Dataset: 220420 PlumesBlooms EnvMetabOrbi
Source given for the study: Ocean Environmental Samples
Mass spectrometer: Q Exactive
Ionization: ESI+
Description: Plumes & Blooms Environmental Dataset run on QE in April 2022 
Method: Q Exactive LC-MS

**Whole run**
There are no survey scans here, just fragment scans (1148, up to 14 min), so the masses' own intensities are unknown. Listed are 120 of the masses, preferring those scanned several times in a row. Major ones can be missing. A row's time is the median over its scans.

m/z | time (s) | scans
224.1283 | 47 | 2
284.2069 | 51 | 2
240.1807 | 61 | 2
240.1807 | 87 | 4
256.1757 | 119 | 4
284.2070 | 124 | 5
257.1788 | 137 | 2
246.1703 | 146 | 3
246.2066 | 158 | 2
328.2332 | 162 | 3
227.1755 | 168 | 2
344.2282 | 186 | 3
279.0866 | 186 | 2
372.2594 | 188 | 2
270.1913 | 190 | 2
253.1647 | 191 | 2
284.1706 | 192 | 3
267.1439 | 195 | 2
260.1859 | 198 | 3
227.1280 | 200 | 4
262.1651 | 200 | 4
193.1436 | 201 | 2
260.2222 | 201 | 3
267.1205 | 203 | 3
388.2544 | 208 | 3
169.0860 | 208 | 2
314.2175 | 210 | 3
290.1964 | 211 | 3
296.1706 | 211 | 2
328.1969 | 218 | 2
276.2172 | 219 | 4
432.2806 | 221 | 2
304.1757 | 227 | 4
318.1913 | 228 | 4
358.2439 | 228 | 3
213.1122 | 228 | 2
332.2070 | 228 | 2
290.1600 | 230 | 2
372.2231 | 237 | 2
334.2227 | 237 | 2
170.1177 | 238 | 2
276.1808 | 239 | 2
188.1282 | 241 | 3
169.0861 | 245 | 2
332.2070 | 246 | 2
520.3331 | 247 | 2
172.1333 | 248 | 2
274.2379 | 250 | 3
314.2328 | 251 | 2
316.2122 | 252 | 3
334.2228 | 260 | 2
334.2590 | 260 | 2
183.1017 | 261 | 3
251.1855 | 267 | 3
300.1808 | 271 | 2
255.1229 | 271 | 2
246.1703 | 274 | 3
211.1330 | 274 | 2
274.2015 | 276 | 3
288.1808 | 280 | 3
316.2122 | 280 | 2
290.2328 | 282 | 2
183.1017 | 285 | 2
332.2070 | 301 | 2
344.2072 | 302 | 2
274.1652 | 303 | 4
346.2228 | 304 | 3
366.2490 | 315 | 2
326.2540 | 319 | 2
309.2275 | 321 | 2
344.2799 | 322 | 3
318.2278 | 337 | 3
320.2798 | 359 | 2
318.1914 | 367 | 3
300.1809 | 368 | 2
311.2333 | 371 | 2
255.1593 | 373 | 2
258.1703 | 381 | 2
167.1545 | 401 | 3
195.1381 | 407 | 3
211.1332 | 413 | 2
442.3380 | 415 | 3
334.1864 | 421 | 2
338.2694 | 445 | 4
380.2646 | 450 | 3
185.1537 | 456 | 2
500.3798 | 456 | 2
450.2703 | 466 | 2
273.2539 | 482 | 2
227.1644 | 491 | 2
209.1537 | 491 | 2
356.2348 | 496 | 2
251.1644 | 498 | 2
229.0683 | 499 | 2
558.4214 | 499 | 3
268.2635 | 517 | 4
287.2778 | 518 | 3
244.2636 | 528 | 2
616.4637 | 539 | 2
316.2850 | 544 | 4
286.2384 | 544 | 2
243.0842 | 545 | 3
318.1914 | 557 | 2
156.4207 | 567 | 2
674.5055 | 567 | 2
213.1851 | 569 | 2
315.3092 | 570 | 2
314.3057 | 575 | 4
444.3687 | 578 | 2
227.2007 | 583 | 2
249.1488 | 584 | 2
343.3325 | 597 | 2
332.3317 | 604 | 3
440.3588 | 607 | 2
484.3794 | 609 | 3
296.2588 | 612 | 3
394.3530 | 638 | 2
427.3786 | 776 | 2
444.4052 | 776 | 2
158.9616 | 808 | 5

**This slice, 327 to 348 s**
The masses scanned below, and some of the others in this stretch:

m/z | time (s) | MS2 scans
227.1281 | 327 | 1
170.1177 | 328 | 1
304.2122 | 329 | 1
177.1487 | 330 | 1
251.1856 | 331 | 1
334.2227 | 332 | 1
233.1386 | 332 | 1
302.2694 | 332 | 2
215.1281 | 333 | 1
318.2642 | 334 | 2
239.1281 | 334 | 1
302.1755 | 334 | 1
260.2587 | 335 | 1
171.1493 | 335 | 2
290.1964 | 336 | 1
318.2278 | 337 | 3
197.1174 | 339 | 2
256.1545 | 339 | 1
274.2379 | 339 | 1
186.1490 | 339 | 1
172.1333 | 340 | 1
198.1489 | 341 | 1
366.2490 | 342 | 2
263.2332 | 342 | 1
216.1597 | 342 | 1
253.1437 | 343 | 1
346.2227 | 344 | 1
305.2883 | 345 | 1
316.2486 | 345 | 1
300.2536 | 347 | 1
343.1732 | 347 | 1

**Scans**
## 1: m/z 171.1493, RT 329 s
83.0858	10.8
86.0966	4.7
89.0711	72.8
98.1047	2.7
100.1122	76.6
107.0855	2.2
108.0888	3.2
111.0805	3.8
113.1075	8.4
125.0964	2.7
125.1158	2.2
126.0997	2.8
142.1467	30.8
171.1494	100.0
Ion C9H19N2O+, likely [M+H]+ of C9H18N2O; structure open. (p = 0.94).
Fragment ions:
83.0858 C6H11+ (loss of C3H8N2O)
86.0966 C5H12N+ (loss of C4H7NO)
89.0711 C3H9N2O+ (loss of C6H10)
100.1122 C6H14N+ (loss of C3H5NO)
111.0805 C7H11O+ (loss of C2H8N2)
113.1075 C6H13N2+ (loss of C3H6O)
171.1494 precursor

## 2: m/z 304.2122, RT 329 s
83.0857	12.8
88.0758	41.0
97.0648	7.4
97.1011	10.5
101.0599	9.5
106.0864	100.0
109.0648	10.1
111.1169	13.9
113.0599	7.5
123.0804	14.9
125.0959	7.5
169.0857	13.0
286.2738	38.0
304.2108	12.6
Composition C15H30NO5+; not identified further. (p = 0.98).
Fragment ions:
83.0857 C6H11+
97.0648 C6H9O+
97.1011 C7H13+
101.0599 C5H9O2+
109.0648 C7H9O+
111.1169 C8H15+ (loss of C7H15NO5)
113.0599 C6H9O2+ (loss of C9H21NO3)
125.0959 C8H13O+ (loss of C7H17NO4)
304.2108 precursor

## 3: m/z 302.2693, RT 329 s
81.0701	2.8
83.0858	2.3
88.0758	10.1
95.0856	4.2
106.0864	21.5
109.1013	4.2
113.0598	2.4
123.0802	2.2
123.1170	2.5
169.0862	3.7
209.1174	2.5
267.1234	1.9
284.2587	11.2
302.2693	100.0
Composition C17H36NO3+; not identified further. (p = 1.00).
Fragment ions:
81.0701 C6H9+
83.0858 C6H11+
88.0758 C4H10NO+
95.0856 C7H11+
106.0864 C4H12NO2+ (loss of C13H24O)
109.1013 C8H13+
113.0598 C6H9O2+
123.1170 C9H15+
284.2587 C17H34NO2+ (loss of H2O)
302.2693 precursor

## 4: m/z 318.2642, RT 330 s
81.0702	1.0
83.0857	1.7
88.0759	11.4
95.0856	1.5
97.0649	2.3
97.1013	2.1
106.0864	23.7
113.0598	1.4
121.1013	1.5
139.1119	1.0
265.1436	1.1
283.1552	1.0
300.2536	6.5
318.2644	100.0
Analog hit: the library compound | O=C(CCCCCCCCCO)N(CCO)CCO | [M+H]+ | delta +42.0470 | +C3H6. That gives C17H35NO4 ([M+H]+). The formula is firmer than the structure.
Fragment ions:
81.0702 C6H9+
83.0857 C6H11+
88.0759 C4H10NO+
95.0856 C7H11+
97.0649 C6H9O+
97.1013 C7H13+
106.0864 C4H12NO2+
121.1013 C9H13+
139.1119 C9H15O+
300.2536 C17H34NO3+ (loss of H2O)
318.2644 precursor

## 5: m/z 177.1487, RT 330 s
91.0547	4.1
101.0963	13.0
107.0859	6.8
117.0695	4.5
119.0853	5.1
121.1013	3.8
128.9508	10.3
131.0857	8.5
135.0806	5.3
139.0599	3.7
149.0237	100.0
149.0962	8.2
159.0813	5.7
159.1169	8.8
Ion C9H21O3+, likely [M+H]+ of C9H20O3; structure open. Some main peaks are unassigned, so the spectrum may be mixed.

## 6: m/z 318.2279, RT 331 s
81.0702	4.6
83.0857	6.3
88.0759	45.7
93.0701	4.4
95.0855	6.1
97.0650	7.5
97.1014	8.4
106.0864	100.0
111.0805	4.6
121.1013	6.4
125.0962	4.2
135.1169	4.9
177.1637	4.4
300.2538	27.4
Composition C16H32NO5+; not identified further. (p = 0.99).
Fragment ions:
81.0702 C6H9+
83.0857 C6H11+
88.0759 C4H10NO+
93.0701 C7H9+
95.0855 C7H11+
97.0650 C6H9O+
97.1014 C7H13+
106.0864 C4H12NO2+
111.0805 C7H11O+
121.1013 C9H13+
125.0962 C8H13O+ (loss of C8H19NO4)
135.1169 C10H15+
177.1637 C13H21+

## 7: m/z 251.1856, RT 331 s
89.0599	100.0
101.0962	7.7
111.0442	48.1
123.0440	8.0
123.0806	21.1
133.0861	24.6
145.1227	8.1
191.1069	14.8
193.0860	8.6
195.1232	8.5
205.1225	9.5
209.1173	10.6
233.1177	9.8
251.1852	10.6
Tentatively Tetraethyleneglycol monobutyl ether, CCCCOCCOCCOCCOCCO or a related isomer (C12H26O5, [M+H]+). (p = 0.57). Class: Organooxygen compounds.
Structure candidates for C12H26O5 [M+H]+, most likely first:
Tetraethyleneglycol monobutyl ether, CCCCOCCOCCOCCOCCO, p=0.13
none of these, p=0.87
Fragment ions:
89.0599 C4H9O2+ (loss of C8H18O3)
101.0962 C6H13O+ (loss of C6H14O4)
111.0442 C6H7O2+
133.0861 C6H13O3+ (loss of C6H14O2)
145.1227 C8H17O2+ (loss of C4H10O3)
195.1232 C8H19O5+ (loss of C4H8)
251.1852 precursor

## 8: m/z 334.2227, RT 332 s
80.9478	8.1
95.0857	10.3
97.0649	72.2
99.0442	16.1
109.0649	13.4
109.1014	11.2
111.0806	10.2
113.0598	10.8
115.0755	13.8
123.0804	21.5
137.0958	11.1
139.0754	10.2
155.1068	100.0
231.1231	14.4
Ion C16H32NO6+, likely [M+NH4]+ of C16H28O6; structure open. (p = 0.91).
Fragment ions:
95.0857 C7H11+
97.0649 C6H9O+
99.0442 C5H7O2+
109.0649 C7H9O+
109.1014 C8H13+
111.0806 C7H11O+
113.0598 C6H9O2+
115.0755 C6H11O2+
137.0958 C9H13O+
139.0754 C8H11O2+
155.1068 C9H15O2+ (loss of C7H17NO4)
231.1231 C11H19O5+ (loss of C5H13NO)

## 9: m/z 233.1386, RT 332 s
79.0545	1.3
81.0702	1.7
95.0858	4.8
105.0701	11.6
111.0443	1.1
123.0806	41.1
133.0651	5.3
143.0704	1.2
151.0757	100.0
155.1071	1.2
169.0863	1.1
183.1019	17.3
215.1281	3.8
Ion C11H21O5+, likely [M+H]+ of C11H20O5; structure open. (p = 0.98).
Fragment ions:
95.0858 C7H11+ (loss of C4H10O5)
105.0701 C8H9+
133.0651 C9H9O+
151.0757 C9H11O2+
183.1019 C10H15O3+

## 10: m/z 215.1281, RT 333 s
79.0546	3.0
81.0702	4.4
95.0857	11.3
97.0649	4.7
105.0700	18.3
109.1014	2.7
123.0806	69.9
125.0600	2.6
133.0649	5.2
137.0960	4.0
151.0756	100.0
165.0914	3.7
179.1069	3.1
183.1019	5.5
Elutes with scan 9, and the two masses fit one molecule, C11H20O5, as [M+H]+ there and [M+H-H2O]+ here. That would make the ion C11H19O4+.
Fragment ions:
81.0702 C6H9+ (loss of C5H10O4)
95.0857 C7H11+ (loss of C4H8O4)
97.0649 C6H9O+ (loss of C5H10O3)
105.0700 C8H9+
133.0649 C9H9O+
151.0756 C9H11O2+
183.1019 C10H15O3+ (loss of CH4O)

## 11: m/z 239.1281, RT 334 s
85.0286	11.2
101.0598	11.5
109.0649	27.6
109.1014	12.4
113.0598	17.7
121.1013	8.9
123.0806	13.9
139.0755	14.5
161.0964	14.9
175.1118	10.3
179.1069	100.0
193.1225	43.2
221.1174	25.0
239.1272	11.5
Ion C13H19O4+, likely [M+H]+ of C13H18O4; structure open. (p = 0.86).
Fragment ions:
85.0286 C4H5O2+ (loss of C9H14O2)
101.0598 C5H9O2+ (loss of C8H10O2)
109.0649 C7H9O+ (loss of C6H10O3)
109.1014 C8H13+ (loss of C5H6O4)
113.0598 C6H9O2+ (loss of C7H10O2)
121.1013 C9H13+ (loss of C4H6O4)
139.0755 C8H11O2+ (loss of C5H8O2)
161.0964 C11H13O+ (loss of C2H6O3)
175.1118 C12H15O+ (loss of CH2O2 + H2O)
179.1069 C11H15O2+ (loss of C2H4O2)
193.1225 C12H17O2+ (loss of CH2O2)
221.1174 C13H17O3+ (loss of H2O)
239.1272 precursor

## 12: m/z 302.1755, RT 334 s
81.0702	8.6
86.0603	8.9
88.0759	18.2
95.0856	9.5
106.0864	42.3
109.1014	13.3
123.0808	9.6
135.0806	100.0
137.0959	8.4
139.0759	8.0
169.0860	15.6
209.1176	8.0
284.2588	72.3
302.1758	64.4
Best ion formula, uncertain: C18H24NO3+. (p = 0.82).
Fragment ions:
81.0702 C6H9+
86.0603 C4H8NO+
88.0759 C4H10NO+
95.0856 C7H11+
106.0864 C4H12NO2+ (loss of C14H12O)
109.1014 C8H13+ (loss of C10H11NO3)
135.0806 C9H11O+ (loss of C9H13NO2)
137.0959 C9H13O+ (loss of C9H11NO2)
139.0759 C8H11O2+ (loss of C10H13NO)
169.0860 C9H13O3+ (loss of C9H11N)
209.1176 C12H17O3+ (loss of C6H7N)
302.1758 precursor

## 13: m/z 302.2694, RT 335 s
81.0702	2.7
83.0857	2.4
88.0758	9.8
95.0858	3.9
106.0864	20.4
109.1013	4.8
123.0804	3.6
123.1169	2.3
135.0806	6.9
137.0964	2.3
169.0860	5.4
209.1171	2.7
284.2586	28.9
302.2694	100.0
Composition C17H36NO3+; not identified further. (p = 1.00).
Fragment ions:
81.0702 C6H9+
83.0857 C6H11+
88.0758 C4H10NO+
95.0858 C7H11+
106.0864 C4H12NO2+ (loss of C13H24O)
109.1013 C8H13+
123.1169 C9H15+
135.0806 C9H11O+
137.0964 C9H13O+
284.2586 C17H34NO2+ (loss of H2O)
302.2694 precursor

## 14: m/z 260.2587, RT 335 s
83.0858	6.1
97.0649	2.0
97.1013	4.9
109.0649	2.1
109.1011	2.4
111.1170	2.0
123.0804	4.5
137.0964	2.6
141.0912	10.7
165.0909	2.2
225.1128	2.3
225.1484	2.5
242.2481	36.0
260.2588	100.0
Ion C15H34NO2+, likely [M+H]+ of C15H33NO2; structure open. (p = 0.92).
Fragment ions:
83.0858 C6H11+
97.0649 C6H9O+
97.1013 C7H13+
109.1011 C8H13+
111.1170 C8H15+
242.2481 C15H32NO+ (loss of H2O)
260.2588 precursor

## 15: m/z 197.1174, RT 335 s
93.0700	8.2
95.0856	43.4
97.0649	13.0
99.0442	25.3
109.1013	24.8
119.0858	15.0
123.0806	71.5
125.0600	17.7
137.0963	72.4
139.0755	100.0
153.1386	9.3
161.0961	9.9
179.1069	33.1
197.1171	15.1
Composition C11H17O3+; not identified further. (p = 0.99).
Fragment ions:
93.0700 C7H9+ (loss of C4H8O3)
95.0856 C7H11+ (loss of C4H6O3)
97.0649 C6H9O+ (loss of C5H8O2)
99.0442 C5H7O2+ (loss of C6H10O)
109.1013 C8H13+ (loss of C3H4O3)
119.0858 C9H11+ (loss of C2H6O3)
125.0600 C7H9O2+ (loss of C4H8O)
137.0963 C9H13O+ (loss of C2H4O2)
139.0755 C8H11O2+ (loss of C3H6O)
161.0961 C11H13O+ (loss of 2 H2O)
179.1069 C11H15O2+ (loss of H2O)
197.1171 precursor

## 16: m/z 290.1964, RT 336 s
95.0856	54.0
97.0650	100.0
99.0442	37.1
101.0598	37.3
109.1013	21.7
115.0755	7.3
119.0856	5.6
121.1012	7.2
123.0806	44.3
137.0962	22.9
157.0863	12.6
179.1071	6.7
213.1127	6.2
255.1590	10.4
Composition C14H28NO5+; not identified further. (p = 1.00).
Fragment ions:
95.0856 C7H11+ (loss of C7H17NO5)
97.0650 C6H9O+ (loss of C8H19NO4)
99.0442 C5H7O2+ (loss of C9H21NO3)
101.0598 C5H9O2+ (loss of C9H19NO3)
109.1013 C8H13+ (loss of C6H15NO5)
115.0755 C6H11O2+ (loss of C8H17NO3)
119.0856 C9H11+
121.1012 C9H13+
137.0962 C9H13O+
157.0863 C8H13O3+ (loss of C6H15NO2)
179.1071 C11H15O2+
213.1127 C11H17O4+
255.1590 C14H23O4+ (loss of H2O + NH3)

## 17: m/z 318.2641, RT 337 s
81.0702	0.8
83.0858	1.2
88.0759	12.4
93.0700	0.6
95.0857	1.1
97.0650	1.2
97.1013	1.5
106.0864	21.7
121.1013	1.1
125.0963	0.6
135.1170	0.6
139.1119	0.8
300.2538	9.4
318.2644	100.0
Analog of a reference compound (O=C(CCCCCCCCCO)N(CCO)CCO); mass difference +42.0470, +C3H6. Ion C17H36NO4+, neutral C17H35NO4. Reads as C3H6 more (longer chain). The scaffold is a hypothesis.
Fragment ions:
81.0702 C6H9+
83.0858 C6H11+
88.0759 C4H10NO+
93.0700 C7H9+
95.0857 C7H11+
97.0650 C6H9O+
97.1013 C7H13+
106.0864 C4H12NO2+
121.1013 C9H13+
135.1170 C10H15+
139.1119 C9H15O+
300.2538 C17H34NO3+ (loss of H2O)
318.2644 precursor

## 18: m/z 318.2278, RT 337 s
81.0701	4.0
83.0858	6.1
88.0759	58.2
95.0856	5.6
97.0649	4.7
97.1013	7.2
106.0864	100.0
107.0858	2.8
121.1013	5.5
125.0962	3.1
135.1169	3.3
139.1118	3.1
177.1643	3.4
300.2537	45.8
Composition C16H32NO5+; not identified further. (p = 0.99).
Fragment ions:
81.0701 C6H9+
83.0858 C6H11+
88.0759 C4H10NO+
95.0856 C7H11+
97.0649 C6H9O+
97.1013 C7H13+
106.0864 C4H12NO2+
121.1013 C9H13+

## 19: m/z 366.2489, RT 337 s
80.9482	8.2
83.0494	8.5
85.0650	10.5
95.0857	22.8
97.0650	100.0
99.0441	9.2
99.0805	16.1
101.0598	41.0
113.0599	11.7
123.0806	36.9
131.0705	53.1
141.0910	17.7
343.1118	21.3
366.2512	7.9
Ion C17H36NO7+, likely [M+NH4]+ of C17H32O7; structure open. (p = 0.95).
Fragment ions:
83.0494 C5H7O+
85.0650 C5H9O+
95.0857 C7H11+
97.0650 C6H9O+
99.0441 C5H7O2+
99.0805 C6H11O+
101.0598 C5H9O2+
113.0599 C6H9O2+
131.0705 C6H11O3+
141.0910 C8H13O2+
366.2512 precursor

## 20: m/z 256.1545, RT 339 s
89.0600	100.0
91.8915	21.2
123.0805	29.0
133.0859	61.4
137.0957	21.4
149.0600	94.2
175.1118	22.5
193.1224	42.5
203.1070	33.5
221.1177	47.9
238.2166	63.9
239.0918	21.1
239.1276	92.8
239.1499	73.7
Appears at about the same time as scan 11, and the two masses fit one molecule, C13H18O4, as [M+H]+ there and [M+NH4]+ here. The ion is then C13H22NO4+.
Fragment ions:
89.0600 C4H9O2+ (loss of C9H13NO2)
133.0859 C6H13O3+ (loss of C7H9NO)
137.0957 C9H13O+ (loss of C4H9NO3)
175.1118 C12H15O+
193.1224 C12H17O2+ (loss of CH5NO2)
203.1070 C13H15O2+ (loss of 2 H2O + NH3)
221.1177 C13H17O3+ (loss of H2O + NH3)
239.1276 C13H19O4+ (loss of NH3)

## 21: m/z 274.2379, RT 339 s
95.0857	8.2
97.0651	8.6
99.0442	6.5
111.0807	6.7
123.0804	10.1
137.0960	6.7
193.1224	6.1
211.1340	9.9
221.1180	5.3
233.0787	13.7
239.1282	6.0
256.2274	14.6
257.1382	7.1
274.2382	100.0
Best ion formula, uncertain: C15H32NO3+. (p = 0.80).
Fragment ions:
95.0857 C7H11+
97.0651 C6H9O+
99.0442 C5H7O2+
111.0807 C7H11O+
137.0960 C9H13O+
256.2274 C15H30NO2+ (loss of H2O)
274.2382 precursor

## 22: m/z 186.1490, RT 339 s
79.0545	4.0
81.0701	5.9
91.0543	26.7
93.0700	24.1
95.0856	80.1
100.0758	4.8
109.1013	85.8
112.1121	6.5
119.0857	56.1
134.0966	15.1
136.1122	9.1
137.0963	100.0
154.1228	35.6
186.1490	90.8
Composition C10H20NO2+; not identified further. (p = 1.00).
Fragment ions:
79.0545 C6H7+
81.0701 C6H9+ (loss of C4H11NO2)
91.0543 C7H7+
93.0700 C7H9+
95.0856 C7H11+ (loss of C3H9NO2)
100.0758 C5H10NO+ (loss of C5H10O)
109.1013 C8H13+ (loss of C2H7NO2)
112.1121 C7H14N+ (loss of C3H6O2)
119.0857 C9H11+
134.0966 C9H12N+
136.1122 C9H14N+
137.0963 C9H13O+
154.1228 C9H16NO+ (loss of CH4O)
186.1490 precursor

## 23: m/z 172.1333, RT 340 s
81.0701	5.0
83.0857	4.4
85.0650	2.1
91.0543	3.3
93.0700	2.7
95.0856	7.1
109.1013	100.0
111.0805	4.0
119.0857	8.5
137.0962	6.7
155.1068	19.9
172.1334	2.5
Ion C9H18NO2+, likely [M+NH4]+ of C9H14O2; structure open. (p = 0.83).
Fragment ions:
81.0701 C6H9+ (loss of C3H9NO2)
83.0857 C6H11+ (loss of C3H7NO2)
95.0856 C7H11+ (loss of C2H7NO2)
109.1013 C8H13+ (loss of CH5NO2)
119.0857 C9H11+ (loss of 2 H2O + NH3)
137.0962 C9H13O+ (loss of H2O + NH3)
155.1068 C9H15O2+ (loss of NH3)
172.1334 precursor

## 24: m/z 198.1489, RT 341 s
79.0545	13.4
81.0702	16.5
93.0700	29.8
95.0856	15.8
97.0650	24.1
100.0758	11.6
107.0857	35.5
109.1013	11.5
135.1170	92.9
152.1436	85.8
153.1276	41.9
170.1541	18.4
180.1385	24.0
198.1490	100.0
Composition C11H20NO2+; not identified further. (p = 1.00).
Fragment ions:
79.0545 C6H7+ (loss of C5H13NO2)
81.0702 C6H9+ (loss of C5H11NO2)
93.0700 C7H9+ (loss of C4H11NO2)
95.0856 C7H11+ (loss of C4H9NO2)
97.0650 C6H9O+ (loss of C5H11NO)
100.0758 C5H10NO+ (loss of C6H10O)
107.0857 C8H11+ (loss of C3H9NO2)
109.1013 C8H13+ (loss of C3H7NO2)
135.1170 C10H15+ (loss of CH5NO2)
152.1436 C10H18N+ (loss of CH2O2)
153.1276 C10H17O+ (loss of CH3NO)
170.1541 C10H20NO+ (loss of CO)
180.1385 C11H18NO+ (loss of H2O)
198.1490 precursor

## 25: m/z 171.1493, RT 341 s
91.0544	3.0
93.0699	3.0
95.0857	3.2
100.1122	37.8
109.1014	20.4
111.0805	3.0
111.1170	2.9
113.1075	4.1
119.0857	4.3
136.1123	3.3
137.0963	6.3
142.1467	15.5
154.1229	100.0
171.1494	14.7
Ion C9H19N2O+, likely [M+H]+ of C9H18N2O; structure open. (p = 0.72).
Structure candidates for C9H18N2O [M+H]+, most likely first:
2-[1-(aminomethyl)cyclohexyl]acetamide, NCC1(CC(N)=O)CCCCC1, p=0.18
7-(3-aminopropyl)azepan-2-one, NCCCC1CCCCC(=O)N1, p=0.03
none of these, p=0.79
Fragment ions:
100.1122 C6H14N+ (loss of C3H5NO)
109.1014 C8H13+ (loss of CH6N2O)
113.1075 C6H13N2+ (loss of C3H6O)
154.1229 C9H16NO+ (loss of NH3)
171.1494 precursor

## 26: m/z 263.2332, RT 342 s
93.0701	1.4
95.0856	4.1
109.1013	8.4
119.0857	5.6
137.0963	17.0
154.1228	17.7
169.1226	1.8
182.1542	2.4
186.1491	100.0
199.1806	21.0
Best ion formula, uncertain: C13H31N2O3+. Another ion of the same compound would help confirm this. (p = 0.79).
Fragment ions:
95.0856 C7H11+
109.1013 C8H13+
119.0857 C9H11+
137.0963 C9H13O+
186.1491 C10H20NO2+
199.1806 C11H23N2O+

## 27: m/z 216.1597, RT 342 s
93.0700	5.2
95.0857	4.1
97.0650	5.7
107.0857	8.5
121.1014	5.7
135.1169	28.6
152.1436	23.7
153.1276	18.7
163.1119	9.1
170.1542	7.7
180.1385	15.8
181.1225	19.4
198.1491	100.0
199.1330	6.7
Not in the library, but it fragments like a known compound (CCCC(C)CC(CN)CC(=O)O) offset by +27.9949 = +CO. Formula C11H21NO3, [M+H]+. Treat the relationship as a lead only.
Fragment ions:
93.0700 C7H9+
95.0857 C7H11+ (loss of C4H11NO3)
97.0650 C6H9O+ (loss of C5H13NO2)
107.0857 C8H11+
135.1169 C10H15+
152.1436 C10H18N+ (loss of CH2O2 + H2O)
153.1276 C10H17O+ (loss of CH5NO2)
163.1119 C11H15O+ (loss of 2 H2O + NH3)
170.1542 C10H20NO+ (loss of CH2O2)
180.1385 C11H18NO+ (loss of 2 H2O)
181.1225 C11H17O2+ (loss of H2O + NH3)
198.1491 C11H20NO2+ (loss of H2O)
199.1330 C11H19O3+ (loss of NH3)

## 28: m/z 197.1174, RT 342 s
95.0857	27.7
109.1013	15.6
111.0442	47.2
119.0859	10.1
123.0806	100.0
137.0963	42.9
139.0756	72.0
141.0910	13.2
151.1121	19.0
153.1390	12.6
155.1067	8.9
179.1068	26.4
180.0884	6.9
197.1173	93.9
Composition C11H17O3+; not identified further. (p = 0.99).
Fragment ions:
95.0857 C7H11+ (loss of C4H6O3)
109.1013 C8H13+ (loss of C3H4O3)
111.0442 C6H7O2+ (loss of C5H10O)
119.0859 C9H11+ (loss of C2H6O3)
137.0963 C9H13O+ (loss of C2H4O2)
139.0756 C8H11O2+ (loss of C3H6O)
141.0910 C8H13O2+ (loss of C3H4O)
151.1121 C10H15O+ (loss of CH2O2)
155.1067 C9H15O2+ (loss of C2H2O)
179.1068 C11H15O2+ (loss of H2O)
197.1173 precursor

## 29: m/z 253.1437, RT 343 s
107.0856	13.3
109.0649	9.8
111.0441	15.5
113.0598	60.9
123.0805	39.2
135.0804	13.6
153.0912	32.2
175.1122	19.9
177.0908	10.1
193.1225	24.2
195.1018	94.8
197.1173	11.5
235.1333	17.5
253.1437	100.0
Composition C14H21O4+; not identified further. (p = 0.99).
Fragment ions:
107.0856 C8H11+ (loss of C6H10O4)
109.0649 C7H9O+ (loss of C7H12O3)
111.0441 C6H7O2+ (loss of C8H14O2)
113.0598 C6H9O2+ (loss of C8H12O2)
135.0804 C9H11O+ (loss of C5H10O3)
153.0912 C9H13O2+ (loss of C5H8O2)
175.1122 C12H15O+ (loss of C2H6O3)
177.0908 C11H13O2+ (loss of C3H8O2)
193.1225 C12H17O2+ (loss of C2H4O2)
195.1018 C11H15O3+ (loss of C3H6O)
197.1173 C11H17O3+ (loss of C3H4O)
235.1333 C14H19O3+ (loss of H2O)
253.1437 precursor

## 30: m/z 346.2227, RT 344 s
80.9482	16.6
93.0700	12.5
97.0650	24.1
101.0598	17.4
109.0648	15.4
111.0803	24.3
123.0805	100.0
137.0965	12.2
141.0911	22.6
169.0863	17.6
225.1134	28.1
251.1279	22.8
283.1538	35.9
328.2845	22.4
Best ion formula, uncertain: C17H32NO6+. (p = 0.81).
Fragment ions:
93.0700 C7H9+
97.0650 C6H9O+
101.0598 C5H9O2+
109.0648 C7H9O+
111.0803 C7H11O+
137.0965 C9H13O+
141.0911 C8H13O2+
169.0863 C9H13O3+ (loss of C8H19NO3)
251.1279 C14H19O4+
283.1538 C15H23O5+

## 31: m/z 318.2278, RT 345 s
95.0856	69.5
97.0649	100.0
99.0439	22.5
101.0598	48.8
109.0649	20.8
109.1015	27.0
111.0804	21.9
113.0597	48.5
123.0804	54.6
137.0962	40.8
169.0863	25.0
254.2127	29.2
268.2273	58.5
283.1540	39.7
Best ion formula, uncertain: C16H32NO5+. (p = 0.84).
Fragment ions:
95.0856 C7H11+
97.0649 C6H9O+
99.0439 C5H7O2+
101.0598 C5H9O2+
109.0649 C7H9O+
109.1015 C8H13+
111.0804 C7H11O+
113.0597 C6H9O2+
137.0962 C9H13O+
169.0863 C9H13O3+
254.2127 C15H28NO2+ (loss of CH2O2 + H2O)

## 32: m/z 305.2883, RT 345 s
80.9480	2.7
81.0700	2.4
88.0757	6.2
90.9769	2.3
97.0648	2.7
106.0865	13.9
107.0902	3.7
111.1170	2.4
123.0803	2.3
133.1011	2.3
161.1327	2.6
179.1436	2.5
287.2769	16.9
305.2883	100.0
Best ion formula, uncertain: C17H38NO3+. What was isolated is the M+1 isotope of that ion. (p = 0.76)

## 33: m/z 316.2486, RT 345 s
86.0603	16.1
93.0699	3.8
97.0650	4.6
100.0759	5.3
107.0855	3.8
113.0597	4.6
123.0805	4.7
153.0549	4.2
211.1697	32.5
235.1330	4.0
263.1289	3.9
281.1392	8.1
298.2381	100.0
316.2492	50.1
Composition C17H34NO4+; not identified further. (p = 0.96).
Fragment ions:
86.0603 C4H8NO+
97.0650 C6H9O+
100.0759 C5H10NO+
113.0597 C6H9O2+
153.0549 C8H9O3+
211.1697 C13H23O2+ (loss of C4H11NO2)
298.2381 C17H32NO3+ (loss of H2O)
316.2492 precursor

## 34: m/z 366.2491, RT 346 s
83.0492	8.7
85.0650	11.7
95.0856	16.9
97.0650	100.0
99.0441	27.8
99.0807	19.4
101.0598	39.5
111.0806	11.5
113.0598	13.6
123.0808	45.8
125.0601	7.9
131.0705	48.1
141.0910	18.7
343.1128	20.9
Ion C17H36NO7+, likely [M+NH4]+ of C17H32O7; structure open. (p = 0.96).
Fragment ions:
83.0492 C5H7O+
85.0650 C5H9O+
95.0856 C7H11+
97.0650 C6H9O+
99.0441 C5H7O2+
99.0807 C6H11O+
101.0598 C5H9O2+
111.0806 C7H11O+
113.0598 C6H9O2+
125.0601 C7H9O2+
131.0705 C6H11O3+
141.0910 C8H13O2+

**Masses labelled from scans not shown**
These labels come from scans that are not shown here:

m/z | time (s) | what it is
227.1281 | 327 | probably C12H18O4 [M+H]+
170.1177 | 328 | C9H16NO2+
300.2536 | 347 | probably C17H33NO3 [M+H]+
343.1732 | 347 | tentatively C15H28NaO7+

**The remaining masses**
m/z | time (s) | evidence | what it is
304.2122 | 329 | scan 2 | C15H30NO5+, in a PEG-type series, so probably a contaminant
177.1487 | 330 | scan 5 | probably C9H20O3 [M+H]+ (the spectrum may be mixed)
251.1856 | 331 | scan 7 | tentatively Tetraethyleneglycol monobutyl ether or an isomer, C12H26O5 [M+H]+, usually a lab contaminant
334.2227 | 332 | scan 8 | probably C16H28O6 [M+NH4]+
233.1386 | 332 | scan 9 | probably C11H20O5 [M+H]+
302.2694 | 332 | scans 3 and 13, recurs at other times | C17H36NO3+ (perhaps background, or a peak's tail)
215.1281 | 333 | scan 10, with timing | probably [M+H-H2O]+ of the molecule that gives 233.1386 (C11H20O5)
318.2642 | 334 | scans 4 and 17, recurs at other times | probably C17H35NO4 [M+H]+ (perhaps background, or a peak's tail)
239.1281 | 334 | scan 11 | probably C13H18O4 [M+H]+
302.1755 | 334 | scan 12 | tentatively C18H24NO3+
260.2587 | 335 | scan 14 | probably C15H33NO2 [M+H]+
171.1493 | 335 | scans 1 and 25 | probably C9H18N2O [M+H]+
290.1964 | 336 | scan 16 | C14H28NO5+
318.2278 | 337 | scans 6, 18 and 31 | C16H32NO5+
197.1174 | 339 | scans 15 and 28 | C11H17O3+
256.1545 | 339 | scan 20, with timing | probably [M+NH4]+ of the molecule that gives 239.1281 (C13H18O4)
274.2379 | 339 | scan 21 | tentatively C15H32NO3+
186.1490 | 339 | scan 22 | C10H20NO2+
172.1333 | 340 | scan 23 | probably C9H14O2 [M+NH4]+, in a PEG-type series, so probably a contaminant
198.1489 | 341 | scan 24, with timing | probably [M+H-H2O]+ of the molecule that gives 216.1597 (C11H21NO3), in a PEG-type series, so probably a contaminant
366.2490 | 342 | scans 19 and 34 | probably C17H32O7 [M+NH4]+
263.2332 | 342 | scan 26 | tentatively C13H31N2O3+
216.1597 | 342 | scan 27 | probably C11H21NO3 [M+H]+, in a PEG-type series, so probably a contaminant
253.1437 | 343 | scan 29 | C14H21O4+
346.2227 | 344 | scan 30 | tentatively C17H32NO6+
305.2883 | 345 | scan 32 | perhaps an isotope peak of C17H38NO3+
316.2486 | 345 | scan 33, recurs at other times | C17H34NO4+ (perhaps background, or a peak's tail)

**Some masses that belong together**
- At 332 s, 2 masses probably come from one molecule, C11H20O5: 233.1386 [M+H]+ and 215.1281 [M+H-H2O]+.
- At 334 s, 2 masses probably come from one molecule, C13H18O4: 239.1281 [M+H]+ and 256.1545 [M+NH4]+.
- At 342 s, 2 masses probably come from one molecule, C11H21NO3, in a PEG-type series, so probably a contaminant: 216.1597 [M+H]+ and 198.1489 [M+H-H2O]+.